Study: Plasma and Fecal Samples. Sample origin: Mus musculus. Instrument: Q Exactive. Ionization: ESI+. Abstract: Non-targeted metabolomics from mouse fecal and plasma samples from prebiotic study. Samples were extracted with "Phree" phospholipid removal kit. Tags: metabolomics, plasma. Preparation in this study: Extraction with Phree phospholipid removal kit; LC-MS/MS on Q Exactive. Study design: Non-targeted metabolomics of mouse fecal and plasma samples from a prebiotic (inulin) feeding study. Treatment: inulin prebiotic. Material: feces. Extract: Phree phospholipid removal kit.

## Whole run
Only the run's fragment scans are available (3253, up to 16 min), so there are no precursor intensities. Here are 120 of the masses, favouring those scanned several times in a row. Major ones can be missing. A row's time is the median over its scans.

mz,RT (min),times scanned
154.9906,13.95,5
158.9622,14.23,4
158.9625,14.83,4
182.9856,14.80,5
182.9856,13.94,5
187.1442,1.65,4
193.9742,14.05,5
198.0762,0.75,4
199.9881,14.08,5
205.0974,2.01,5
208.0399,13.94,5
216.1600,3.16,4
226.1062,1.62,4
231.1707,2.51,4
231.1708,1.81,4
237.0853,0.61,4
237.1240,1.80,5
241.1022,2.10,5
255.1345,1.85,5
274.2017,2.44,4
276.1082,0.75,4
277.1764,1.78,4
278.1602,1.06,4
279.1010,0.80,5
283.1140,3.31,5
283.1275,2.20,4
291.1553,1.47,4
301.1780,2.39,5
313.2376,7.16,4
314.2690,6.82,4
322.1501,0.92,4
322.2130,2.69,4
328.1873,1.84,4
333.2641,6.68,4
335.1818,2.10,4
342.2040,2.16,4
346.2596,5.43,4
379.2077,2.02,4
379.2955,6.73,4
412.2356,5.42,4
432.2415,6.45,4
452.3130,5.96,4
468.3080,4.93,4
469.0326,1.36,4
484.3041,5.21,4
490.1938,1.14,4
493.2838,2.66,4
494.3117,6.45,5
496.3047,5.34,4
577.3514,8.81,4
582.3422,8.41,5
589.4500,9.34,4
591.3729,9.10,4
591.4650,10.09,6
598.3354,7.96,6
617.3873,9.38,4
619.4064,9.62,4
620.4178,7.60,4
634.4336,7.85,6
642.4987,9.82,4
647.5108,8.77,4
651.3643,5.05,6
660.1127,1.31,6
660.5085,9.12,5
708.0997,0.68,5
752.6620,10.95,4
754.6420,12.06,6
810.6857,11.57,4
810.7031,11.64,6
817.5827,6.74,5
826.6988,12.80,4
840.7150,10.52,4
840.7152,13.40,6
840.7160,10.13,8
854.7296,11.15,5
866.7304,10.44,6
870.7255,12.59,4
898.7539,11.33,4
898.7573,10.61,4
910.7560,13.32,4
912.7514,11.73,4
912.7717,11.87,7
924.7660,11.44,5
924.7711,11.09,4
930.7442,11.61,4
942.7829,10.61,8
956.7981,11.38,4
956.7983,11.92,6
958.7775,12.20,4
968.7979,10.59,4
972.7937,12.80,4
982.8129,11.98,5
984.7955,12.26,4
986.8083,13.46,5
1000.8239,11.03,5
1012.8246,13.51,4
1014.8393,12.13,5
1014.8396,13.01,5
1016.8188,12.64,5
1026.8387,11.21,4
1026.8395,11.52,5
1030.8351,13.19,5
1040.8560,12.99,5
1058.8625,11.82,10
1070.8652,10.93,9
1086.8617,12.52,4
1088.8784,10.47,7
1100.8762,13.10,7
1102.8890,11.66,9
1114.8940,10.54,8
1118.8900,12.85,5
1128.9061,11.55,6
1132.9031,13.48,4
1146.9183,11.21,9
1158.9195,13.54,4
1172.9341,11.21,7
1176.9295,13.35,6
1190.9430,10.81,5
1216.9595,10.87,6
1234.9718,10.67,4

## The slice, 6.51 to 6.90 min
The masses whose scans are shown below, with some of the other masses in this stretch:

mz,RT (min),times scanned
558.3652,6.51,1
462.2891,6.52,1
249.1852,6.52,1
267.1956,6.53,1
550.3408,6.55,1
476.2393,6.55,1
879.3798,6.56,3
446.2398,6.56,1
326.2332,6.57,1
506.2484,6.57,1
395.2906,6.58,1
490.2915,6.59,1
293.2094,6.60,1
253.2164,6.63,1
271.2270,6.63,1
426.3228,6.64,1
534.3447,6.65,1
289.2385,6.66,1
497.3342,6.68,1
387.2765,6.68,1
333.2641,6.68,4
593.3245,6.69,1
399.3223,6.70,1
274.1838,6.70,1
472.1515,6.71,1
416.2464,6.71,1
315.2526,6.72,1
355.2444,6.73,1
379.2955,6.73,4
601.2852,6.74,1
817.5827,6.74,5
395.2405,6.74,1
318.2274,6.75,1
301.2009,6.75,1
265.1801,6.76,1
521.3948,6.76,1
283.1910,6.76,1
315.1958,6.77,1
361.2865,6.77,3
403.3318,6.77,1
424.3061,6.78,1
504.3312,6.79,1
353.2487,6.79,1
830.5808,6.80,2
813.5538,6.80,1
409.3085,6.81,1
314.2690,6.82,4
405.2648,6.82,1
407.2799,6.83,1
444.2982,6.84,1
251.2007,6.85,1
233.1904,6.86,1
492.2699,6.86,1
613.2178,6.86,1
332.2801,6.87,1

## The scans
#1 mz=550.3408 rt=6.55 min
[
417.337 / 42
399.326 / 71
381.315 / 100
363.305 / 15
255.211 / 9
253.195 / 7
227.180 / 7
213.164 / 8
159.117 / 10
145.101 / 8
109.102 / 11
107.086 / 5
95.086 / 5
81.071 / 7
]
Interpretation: Ion C27H52NO8S+, likely [M+NH4]+ of C27H48O8S; structure open.

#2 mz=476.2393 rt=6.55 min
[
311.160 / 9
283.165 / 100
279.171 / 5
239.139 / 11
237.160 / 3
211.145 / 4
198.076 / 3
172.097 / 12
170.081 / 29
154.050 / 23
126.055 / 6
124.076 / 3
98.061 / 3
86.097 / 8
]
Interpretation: Candidate ion formulas, none certain: C24H34N3O7+, score 0.35. Low-mass fragments fit 126.055 C6H8NO2+, 86.097 C5H12N+.

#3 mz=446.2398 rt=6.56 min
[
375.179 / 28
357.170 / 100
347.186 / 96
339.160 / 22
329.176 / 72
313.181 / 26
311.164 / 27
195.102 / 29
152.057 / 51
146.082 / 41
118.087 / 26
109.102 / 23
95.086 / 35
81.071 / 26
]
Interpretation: Candidate ion formulas, none certain: C21H36NO9+, score 0.51. Under C21H36NO9+: fragments: 375.179 C21H27O6+, 357.170 C21H25O5+, 347.186 C20H27O5+, 329.176 C20H25O4+, 313.181 C20H25O3+, 311.164 C20H23O3+, 195.102 C11H15O3+, 109.102 C8H13+, 95.086 C7H11+, 81.071 C6H9+.

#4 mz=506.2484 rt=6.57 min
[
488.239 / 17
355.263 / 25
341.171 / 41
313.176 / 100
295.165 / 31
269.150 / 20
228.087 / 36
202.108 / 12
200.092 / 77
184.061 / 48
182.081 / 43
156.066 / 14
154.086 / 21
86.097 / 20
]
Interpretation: Candidate ion formulas, none certain: C25H36N3O8+, score 0.14. Losses from the precursor: H2O to 488.239. Low-mass fragments fit 86.097 C5H12N+.

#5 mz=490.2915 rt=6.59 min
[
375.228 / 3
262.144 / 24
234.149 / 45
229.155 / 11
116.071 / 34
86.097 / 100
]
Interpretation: Ion C26H40N3O6+, likely [M+H]+ of C26H39N3O6; structure open. (p = 0.85). Class: Carboxylic acids and derivatives.
Peak assignments: 86.097: C5H12N+; 116.071: C5H10NO2+; 229.155: C11H21N2O3+; 234.149: C14H20NO2+; 262.144: C15H20NO3+

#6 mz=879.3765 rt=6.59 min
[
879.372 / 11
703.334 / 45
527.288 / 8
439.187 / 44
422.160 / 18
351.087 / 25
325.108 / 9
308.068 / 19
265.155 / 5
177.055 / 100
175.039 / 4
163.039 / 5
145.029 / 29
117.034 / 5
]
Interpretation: Ion C48H55N4O12+, likely [M+H]+ of C48H54N4O12; structure open. (p = 0.86).
Peak assignments: 117.034: C8H5O+; 145.029: C9H5O2+; 163.039: C9H7O3+; 175.039: C10H7O3+; 177.055: C10H9O3+; 265.155: C14H21N2O3+; 308.068: C16H10N3O4+; 422.160: C24H24NO6+; 439.187: C24H27N2O6+; 703.334: C38H47N4O9+ (loss of C10H8O3)

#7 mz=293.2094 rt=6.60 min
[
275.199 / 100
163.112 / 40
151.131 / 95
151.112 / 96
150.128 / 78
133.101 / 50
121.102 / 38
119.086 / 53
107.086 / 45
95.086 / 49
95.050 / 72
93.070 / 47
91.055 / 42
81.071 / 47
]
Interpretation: Losses from the precursor: H2O to 275.199. Low-mass fragments fit 151.112 C10H15O+, 133.101 C10H13+, 95.086 C7H11+, 93.070 C7H9+, 91.055 C7H7+, 81.071 C6H9+.

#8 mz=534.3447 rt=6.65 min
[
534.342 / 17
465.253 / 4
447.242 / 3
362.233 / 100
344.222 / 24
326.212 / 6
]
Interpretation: Candidate ion formulas, none certain: C30H48NO7+, score 0.16.

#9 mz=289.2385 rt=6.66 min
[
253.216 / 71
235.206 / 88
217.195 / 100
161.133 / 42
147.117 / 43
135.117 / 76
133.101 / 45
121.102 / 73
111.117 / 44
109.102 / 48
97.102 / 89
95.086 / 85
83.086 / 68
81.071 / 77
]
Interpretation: Ion C16H33O4+, likely [M+H]+ of C16H32O4; structure open. (p = 0.99). Class: Fatty Acyls.
Peak assignments: 81.071: C6H9+; 83.086: C6H11+; 95.086: C7H11+; 97.102: C7H13+ (loss of C9H20O4); 109.102: C8H13+; 111.117: C8H15+ (loss of C8H18O4); 133.101: C10H13+; 135.117: C10H15+; 147.117: C11H15+; 217.195: C16H25+; 235.206: C16H27O+ (loss of 3 H2O); 253.216: C16H29O2+ (loss of 2 H2O)
Chance of each structure for C16H32O4 [M+H]+: 10,16-dihydroxyhexadecanoic acid, O=C(O)CCCCCCCCC(O)CCCCCCO: 0.13; 9,16-dihydroxy-palmitic acid, O=C(O)CCCCCCCC(O)CCCCCCCO: 0.05; 11,16-dihydroxyhexadecanoic acid, O=C(O)CCCCCCCCCC(O)CCCCCO: 0.03; not listed: 0.79

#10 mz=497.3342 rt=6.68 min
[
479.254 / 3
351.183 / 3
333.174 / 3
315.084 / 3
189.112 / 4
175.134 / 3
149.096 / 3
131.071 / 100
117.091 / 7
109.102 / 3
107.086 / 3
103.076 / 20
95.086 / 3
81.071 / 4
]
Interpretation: Ion C24H49O10+, likely [M+H]+ of C24H48O10; structure open. (p = 0.74).
Peak assignments: 103.076: C5H11O2+; 117.091: C6H13O2+; 131.071: C6H11O3+
Chance of each structure for C24H48O10 [M+H]+: CC(O)COC(C)COC(C)COC(C)COC(C)COC(C)COC(C)COC(C)C(=O)O (in silico): 0.09; CC(O)COC(C)COC(C)COC(C)C(=O)OC(C)COC(C)COC(C)COC(C)CO: 0.06; CC(O)COC(C)COC(C)COC(C)COC(C)COC(C)COC(C)COCCC(=O)O: 0.04; not listed: 0.81

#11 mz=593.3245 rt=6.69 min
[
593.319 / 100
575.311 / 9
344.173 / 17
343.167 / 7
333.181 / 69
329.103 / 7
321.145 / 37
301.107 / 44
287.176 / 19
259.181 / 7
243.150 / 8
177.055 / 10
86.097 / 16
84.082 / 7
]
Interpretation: Candidate ion formulas, none certain: C34H45N2O7+, score 0.12. Low-mass fragments fit 86.097 C5H12N+, 84.082 C5H10N+.

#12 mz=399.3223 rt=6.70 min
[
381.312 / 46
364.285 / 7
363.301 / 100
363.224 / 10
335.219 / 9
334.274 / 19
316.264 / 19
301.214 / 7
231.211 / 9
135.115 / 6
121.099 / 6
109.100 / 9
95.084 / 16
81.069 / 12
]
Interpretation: Candidate ion formulas, none certain: C22H43N2O4+, score 0.95. The first would be C22H42N2O4 as [M+H]+. Under C22H43N2O4+: fragments: 381.312 C22H41N2O3+, 364.285 C22H38NO3+, 363.301 C22H39N2O2+, 334.274 C21H36NO2+, 316.264 C21H34NO+, 301.214 C15H29N2O4+. Losses from the precursor: H2O to 381.312, 2 H2O to 363.301.

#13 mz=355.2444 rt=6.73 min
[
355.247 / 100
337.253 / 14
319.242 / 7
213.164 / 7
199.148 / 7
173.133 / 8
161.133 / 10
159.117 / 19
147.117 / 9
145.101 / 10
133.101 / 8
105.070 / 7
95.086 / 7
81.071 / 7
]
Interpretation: Tentative composition C24H33O2+. The selected precursor is its M+2 isotope peak. (p = 0.65)

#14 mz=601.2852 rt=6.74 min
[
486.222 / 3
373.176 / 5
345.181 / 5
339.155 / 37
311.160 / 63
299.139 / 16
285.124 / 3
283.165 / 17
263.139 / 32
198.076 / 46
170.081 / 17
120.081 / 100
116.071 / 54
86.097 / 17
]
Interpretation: Low-mass fragments fit 120.081 C8H10N+, 116.071 C5H10NO2+, 86.097 C5H12N+.

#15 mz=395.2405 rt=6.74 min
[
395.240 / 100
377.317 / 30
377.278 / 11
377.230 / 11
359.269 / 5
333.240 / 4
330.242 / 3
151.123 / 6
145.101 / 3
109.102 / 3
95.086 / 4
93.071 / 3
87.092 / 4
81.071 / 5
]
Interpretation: Tentative composition C20H36NaO6+.

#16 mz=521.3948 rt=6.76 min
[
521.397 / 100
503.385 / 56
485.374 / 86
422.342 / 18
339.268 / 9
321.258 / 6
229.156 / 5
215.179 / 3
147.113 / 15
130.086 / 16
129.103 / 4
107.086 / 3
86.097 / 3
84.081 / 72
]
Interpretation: Ion C30H53N2O5+, likely [M+H]+ of C30H52N2O5; structure open. (p = 0.95). Class: Steroids and steroid derivatives.
Peak assignments: 84.081: C5H10N+; 129.103: C6H13N2O+; 130.086: C6H12NO2+; 147.113: C6H15N2O2+; 229.156: C11H21N2O3+; 422.342: C29H44NO+; 485.374: C30H49N2O3+ (loss of 2 H2O); 503.385: C30H51N2O4+ (loss of H2O); 521.397: C30H53N2O5+ precursor

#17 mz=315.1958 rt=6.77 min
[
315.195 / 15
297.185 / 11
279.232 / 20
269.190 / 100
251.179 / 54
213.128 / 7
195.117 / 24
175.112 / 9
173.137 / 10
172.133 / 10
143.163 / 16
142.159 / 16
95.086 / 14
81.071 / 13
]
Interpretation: Ion C20H27O3+, likely [M+H]+ of C20H26O3; structure open. (p = 0.81). Class: Prenol lipids.
Peak assignments: 81.071: C6H9+; 95.086: C7H11+; 175.112: C12H15O+ (loss of C8H12O2); 195.117: C15H15+ (loss of C5H12O3); 213.128: C15H17O+ (loss of C5H10O2); 251.179: C19H23+ (loss of CH2O2 + H2O); 269.190: C19H25O+ (loss of CH2O2); 297.185: C20H25O2+ (loss of H2O); 315.195: C20H27O3+ precursor

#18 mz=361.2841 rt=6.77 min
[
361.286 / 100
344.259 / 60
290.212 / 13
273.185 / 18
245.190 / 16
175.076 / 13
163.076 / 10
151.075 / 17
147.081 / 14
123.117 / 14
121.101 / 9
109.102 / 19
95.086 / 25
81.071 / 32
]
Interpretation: The ion is C22H37N2O2+. This scan alone may not settle the call. (p = 0.90).
Peak assignments: 81.071: C6H9+; 95.086: C7H11+; 109.102: C8H13+; 123.117: C9H15+; 147.081: C10H11O+; 151.075: C9H11O2+; 163.076: C10H11O2+ (loss of C12H26N2); 175.076: C11H11O2+ (loss of C11H26N2); 245.190: C17H25O+ (loss of C5H12N2O); 273.185: C18H25O2+ (loss of C4H12N2); 290.212: C18H28NO2+ (loss of C4H9N); 344.259: C22H34NO2+ (loss of NH3); 361.286: C22H37N2O2+ precursor

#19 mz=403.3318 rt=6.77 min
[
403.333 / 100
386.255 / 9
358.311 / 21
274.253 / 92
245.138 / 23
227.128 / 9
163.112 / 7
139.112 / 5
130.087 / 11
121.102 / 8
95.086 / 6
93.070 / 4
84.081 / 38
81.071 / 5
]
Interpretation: Candidate ion formulas, none certain: C25H43N2O2+, score 0.46. Losses from the precursor: CH3NO to 358.311. Low-mass fragments fit 130.087 C6H12NO2+, 95.086 C7H11+, 84.081 C5H10N+, 81.071 C6H9+.

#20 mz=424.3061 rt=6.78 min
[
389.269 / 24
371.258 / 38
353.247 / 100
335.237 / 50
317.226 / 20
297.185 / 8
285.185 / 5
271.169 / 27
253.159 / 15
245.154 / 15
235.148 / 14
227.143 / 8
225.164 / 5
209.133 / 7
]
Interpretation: Tentatively 7-Ketodeoxycholic acid, CC(CCC(=O)O)C1CCC2C3C(=O)CC4CC(O)CCC4(C)C3CC(O)C12C (C24H38O5, [M+NH4]+). (p = 0.66). Class: Steroids and steroid derivatives.
Peak assignments: 209.133: C16H17+; 225.164: C17H21+; 227.143: C16H19O+; 335.237: C24H31O+; 353.247: C24H33O2+; 371.258: C24H35O3+ (loss of 2 H2O + NH3); 389.269: C24H37O4+ (loss of H2O + NH3)
Chance of each structure for C24H38O5 [M+NH4]+: 7-Ketodeoxycholic acid, CC(CCC(=O)O)C1CCC2C3C(=O)CC4CC(O)CCC4(C)C3CC(O)C12C: 0.66; not listed: 0.34

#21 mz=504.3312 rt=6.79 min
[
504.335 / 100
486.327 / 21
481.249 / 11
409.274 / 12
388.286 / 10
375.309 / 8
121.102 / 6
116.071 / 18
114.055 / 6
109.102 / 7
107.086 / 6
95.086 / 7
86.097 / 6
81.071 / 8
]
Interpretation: Tentative composition C29H46NO6+. (p = 0.55).
Peak assignments: 81.071: C6H9+; 86.097: C5H12N+; 95.086: C7H11+; 107.086: C8H11+; 109.102: C8H13+; 114.055: C5H8NO2+; 116.071: C5H10NO2+; 388.286: C24H38NO3+ (loss of C5H8O3); 409.274: C27H37O3+; 504.335: C29H46NO6+ precursor

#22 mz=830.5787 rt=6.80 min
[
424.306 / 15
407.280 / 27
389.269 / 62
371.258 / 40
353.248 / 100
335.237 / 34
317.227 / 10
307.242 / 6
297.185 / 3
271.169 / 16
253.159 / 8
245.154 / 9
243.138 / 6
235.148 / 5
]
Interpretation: Comes out with scan 20, and the two masses fit one molecule, C24H38O5, as [M+NH4]+ there and [2M+NH4]+ here. Without that clue: [2M+NH4]+ of C24H38O5; probably 3-Dehydrocholic acid, CC(CCC(=O)O)C1CCC2C3C(O)CC4CC(=O)CCC4(C)C3CC(O)C12C or a near isomer. (p = 0.80). Class: Steroids and steroid derivatives. This ion alone may not settle the call.
Peak assignments: 235.148: C18H19+; 243.138: C16H19O2+; 245.154: C16H21O2+; 253.159: C18H21O+; 271.169: C18H23O2+; 307.242: C23H31+; 317.227: C24H29+; 335.237: C24H31O+; 353.248: C24H33O2+; 371.258: C24H35O3+; 389.269: C24H37O4+; 407.280: C24H39O5+; 424.306: C24H42NO5+

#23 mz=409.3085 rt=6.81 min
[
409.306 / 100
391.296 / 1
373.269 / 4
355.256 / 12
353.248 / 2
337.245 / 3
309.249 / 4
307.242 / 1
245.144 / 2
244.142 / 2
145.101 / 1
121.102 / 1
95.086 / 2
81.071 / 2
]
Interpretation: Low-mass fragments fit 145.101 C11H13+, 95.086 C7H11+, 81.071 C6H9+.

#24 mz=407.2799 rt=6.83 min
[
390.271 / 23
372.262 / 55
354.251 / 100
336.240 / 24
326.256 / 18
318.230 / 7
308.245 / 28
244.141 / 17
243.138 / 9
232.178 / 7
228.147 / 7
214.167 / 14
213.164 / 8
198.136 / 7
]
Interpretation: Comes out with scan 22, and the two masses fit one molecule, C24H38O5, as [2M+NH4]+ there and [M+H]+ here. That would make the ion C24H39O5+.

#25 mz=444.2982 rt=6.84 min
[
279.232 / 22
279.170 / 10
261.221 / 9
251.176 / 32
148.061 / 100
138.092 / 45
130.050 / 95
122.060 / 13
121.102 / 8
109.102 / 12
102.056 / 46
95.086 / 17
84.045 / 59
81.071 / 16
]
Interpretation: [M+H]+ of C23H41NO7; a weak lead is 2-(17-carboxyheptadecanoylamino)pentanedioic acid, O=C(O)CCCCCCCCCCCCCCCCC(=O)NC(CCC(=O)O)C(=O)O or something close to it. (p = 0.52). Class: Carboxylic acids and derivatives.
Peak assignments: 81.071: C6H9+; 84.045: C4H6NO+; 95.086: C7H11+; 102.056: C4H8NO2+; 109.102: C8H13+; 122.060: C7H8NO+; 130.050: C5H8NO3+; 138.092: C8H12NO+; 148.061: C5H10NO4+; 261.221: C18H29O+ (loss of C5H13NO6); 279.232: C18H31O2+ (loss of C5H11NO5)
Chance of each structure for C23H41NO7 [M+H]+: 2-(17-carboxyheptadecanoylamino)pentanedioic acid, O=C(O)CCCCCCCCCCCCCCCCC(=O)NC(CCC(=O)O)C(=O)O: 0.14; O=C(O)CCC(NC(=O)CCCCCCCC1OC1CCCCCCCCO)C(=O)O (in silico): 0.05; not listed: 0.81

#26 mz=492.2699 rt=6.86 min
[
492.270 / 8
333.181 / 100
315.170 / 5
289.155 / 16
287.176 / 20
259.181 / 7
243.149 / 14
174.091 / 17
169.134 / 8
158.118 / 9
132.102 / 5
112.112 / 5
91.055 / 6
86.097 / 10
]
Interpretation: Tentative composition C25H38N3O7+. (p = 0.52).
Peak assignments: 86.097: C5H12N+; 91.055: C7H7+; 112.112: C7H14N+; 132.102: C6H14NO2+; 158.118: C8H16NO2+; 169.134: C9H17N2O+; 174.091: C11H12NO+; 243.149: C15H19N2O+; 259.181: C16H23N2O+; 287.176: C17H23N2O2+; 289.155: C16H21N2O3+; 315.170: C18H23N2O3+ (loss of C7H15NO4); 333.181: C18H25N2O4+ (loss of C7H13NO3); 492.270: C25H38N3O7+ precursor

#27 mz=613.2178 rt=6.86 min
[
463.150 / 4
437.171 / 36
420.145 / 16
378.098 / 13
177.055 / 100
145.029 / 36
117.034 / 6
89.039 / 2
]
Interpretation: Tentative composition C34H33N2O9+. (p = 0.63).
Peak assignments: 117.034: C8H5O+; 145.029: C9H5O2+; 177.055: C10H9O3+; 378.098: C21H16NO6+; 420.145: C24H22NO6+ (loss of C10H11NO3); 437.171: C24H25N2O6+ (loss of C10H8O3); 463.150: C25H23N2O7+ (loss of C9H10O2)

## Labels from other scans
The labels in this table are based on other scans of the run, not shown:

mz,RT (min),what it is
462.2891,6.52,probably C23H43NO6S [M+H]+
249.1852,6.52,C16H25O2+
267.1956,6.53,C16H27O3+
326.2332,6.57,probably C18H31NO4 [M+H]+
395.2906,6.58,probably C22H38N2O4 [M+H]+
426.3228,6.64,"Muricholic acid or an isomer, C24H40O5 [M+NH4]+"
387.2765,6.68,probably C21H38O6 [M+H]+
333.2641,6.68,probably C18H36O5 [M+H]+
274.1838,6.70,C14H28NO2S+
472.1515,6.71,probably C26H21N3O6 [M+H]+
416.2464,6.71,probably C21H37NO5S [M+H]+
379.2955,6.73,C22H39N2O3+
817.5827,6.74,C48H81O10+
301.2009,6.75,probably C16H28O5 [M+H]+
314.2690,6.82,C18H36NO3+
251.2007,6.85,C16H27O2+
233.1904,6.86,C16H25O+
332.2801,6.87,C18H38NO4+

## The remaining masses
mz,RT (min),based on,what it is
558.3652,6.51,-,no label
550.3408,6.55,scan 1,probably C27H48O8S [M+NH4]+
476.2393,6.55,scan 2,no label
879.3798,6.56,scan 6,probably C48H54N4O12 [M+H]+
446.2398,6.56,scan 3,no label
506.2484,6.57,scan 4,no label
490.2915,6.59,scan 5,probably C26H39N3O6 [M+H]+
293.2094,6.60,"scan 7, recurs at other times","no label (perhaps background, or a peak's tail)"
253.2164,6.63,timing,probably [M+H-2H2O]+ of the molecule that gives 289.2385 (C16H32O4)
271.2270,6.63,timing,probably [M+H-H2O]+ of the molecule that gives 289.2385 (C16H32O4)
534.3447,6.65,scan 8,no label
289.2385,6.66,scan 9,probably C16H32O4 [M+H]+
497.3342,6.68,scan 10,probably C24H48O10 [M+H]+
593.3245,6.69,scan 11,no label
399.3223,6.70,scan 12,no label
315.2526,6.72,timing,probably [M+H-H2O]+ of the molecule that gives 333.2641 (C18H36O5)
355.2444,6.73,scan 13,perhaps an isotope peak of C24H33O2+
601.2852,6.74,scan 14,no label
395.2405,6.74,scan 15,tentatively C20H36NaO6+
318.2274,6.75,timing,probably [M+NH4]+ of the molecule that gives 301.2009 (C16H28O5)
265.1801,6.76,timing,probably [M+H-2H2O]+ of the molecule that gives 301.2009 (C16H28O5)
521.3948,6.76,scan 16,probably C30H52N2O5 [M+H]+
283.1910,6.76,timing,probably [M+H-H2O]+ of the molecule that gives 301.2009 (C16H28O5)
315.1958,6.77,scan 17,probably C20H26O3 [M+H]+
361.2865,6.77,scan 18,probably C22H37N2O2+
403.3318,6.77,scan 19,no label
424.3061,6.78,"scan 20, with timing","tentatively 7-Ketodeoxycholic acid, C24H38O5 [M+NH4]+, though it may just be [M+NH4]+ of the molecule that gives 830.5808 (likely 3-Dehydrocholic acid or an isomer)"
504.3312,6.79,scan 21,tentatively C29H46NO6+
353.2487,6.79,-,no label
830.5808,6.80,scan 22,"likely 3-Dehydrocholic acid or an isomer, C24H38O5 [2M+NH4]+"
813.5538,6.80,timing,probably [2M+H]+ of the molecule that gives 830.5808 (likely 3-Dehydrocholic acid or an isomer)
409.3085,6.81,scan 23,no label
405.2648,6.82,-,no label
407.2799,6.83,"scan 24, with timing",probably [M+H]+ of the molecule that gives 830.5808 (likely 3-Dehydrocholic acid or an isomer)
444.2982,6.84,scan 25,"tentatively 2-(17-carboxyheptadecanoylamino)pentanedioic acid or an isomer, C23H41NO7 [M+H]+"
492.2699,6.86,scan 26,tentatively C25H38N3O7+
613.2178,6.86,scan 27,tentatively C34H33N2O9+

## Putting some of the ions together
- At 6.66 min, 3 masses probably come from one molecule, C16H32O4: 289.2385 [M+H]+, 271.2270 [M+H-H2O]+ and 253.2164 [M+H-2H2O]+.
- At 6.68 min, 2 masses probably come from one molecule, C18H36O5: 333.2641 [M+H]+ and 315.2526 [M+H-H2O]+.
- At 6.75 min, 4 masses probably come from one molecule, C16H28O5: 301.2009 [M+H]+, 318.2274 [M+NH4]+, 283.1910 [M+H-H2O]+ and 265.1801 [M+H-2H2O]+.
- At 6.80 min, 3 masses probably come from one molecule, likely 3-Dehydrocholic acid or an isomer (C24H38O5): 830.5808 [2M+NH4]+, 407.2799 [M+H]+ and 813.5538 [2M+H]+.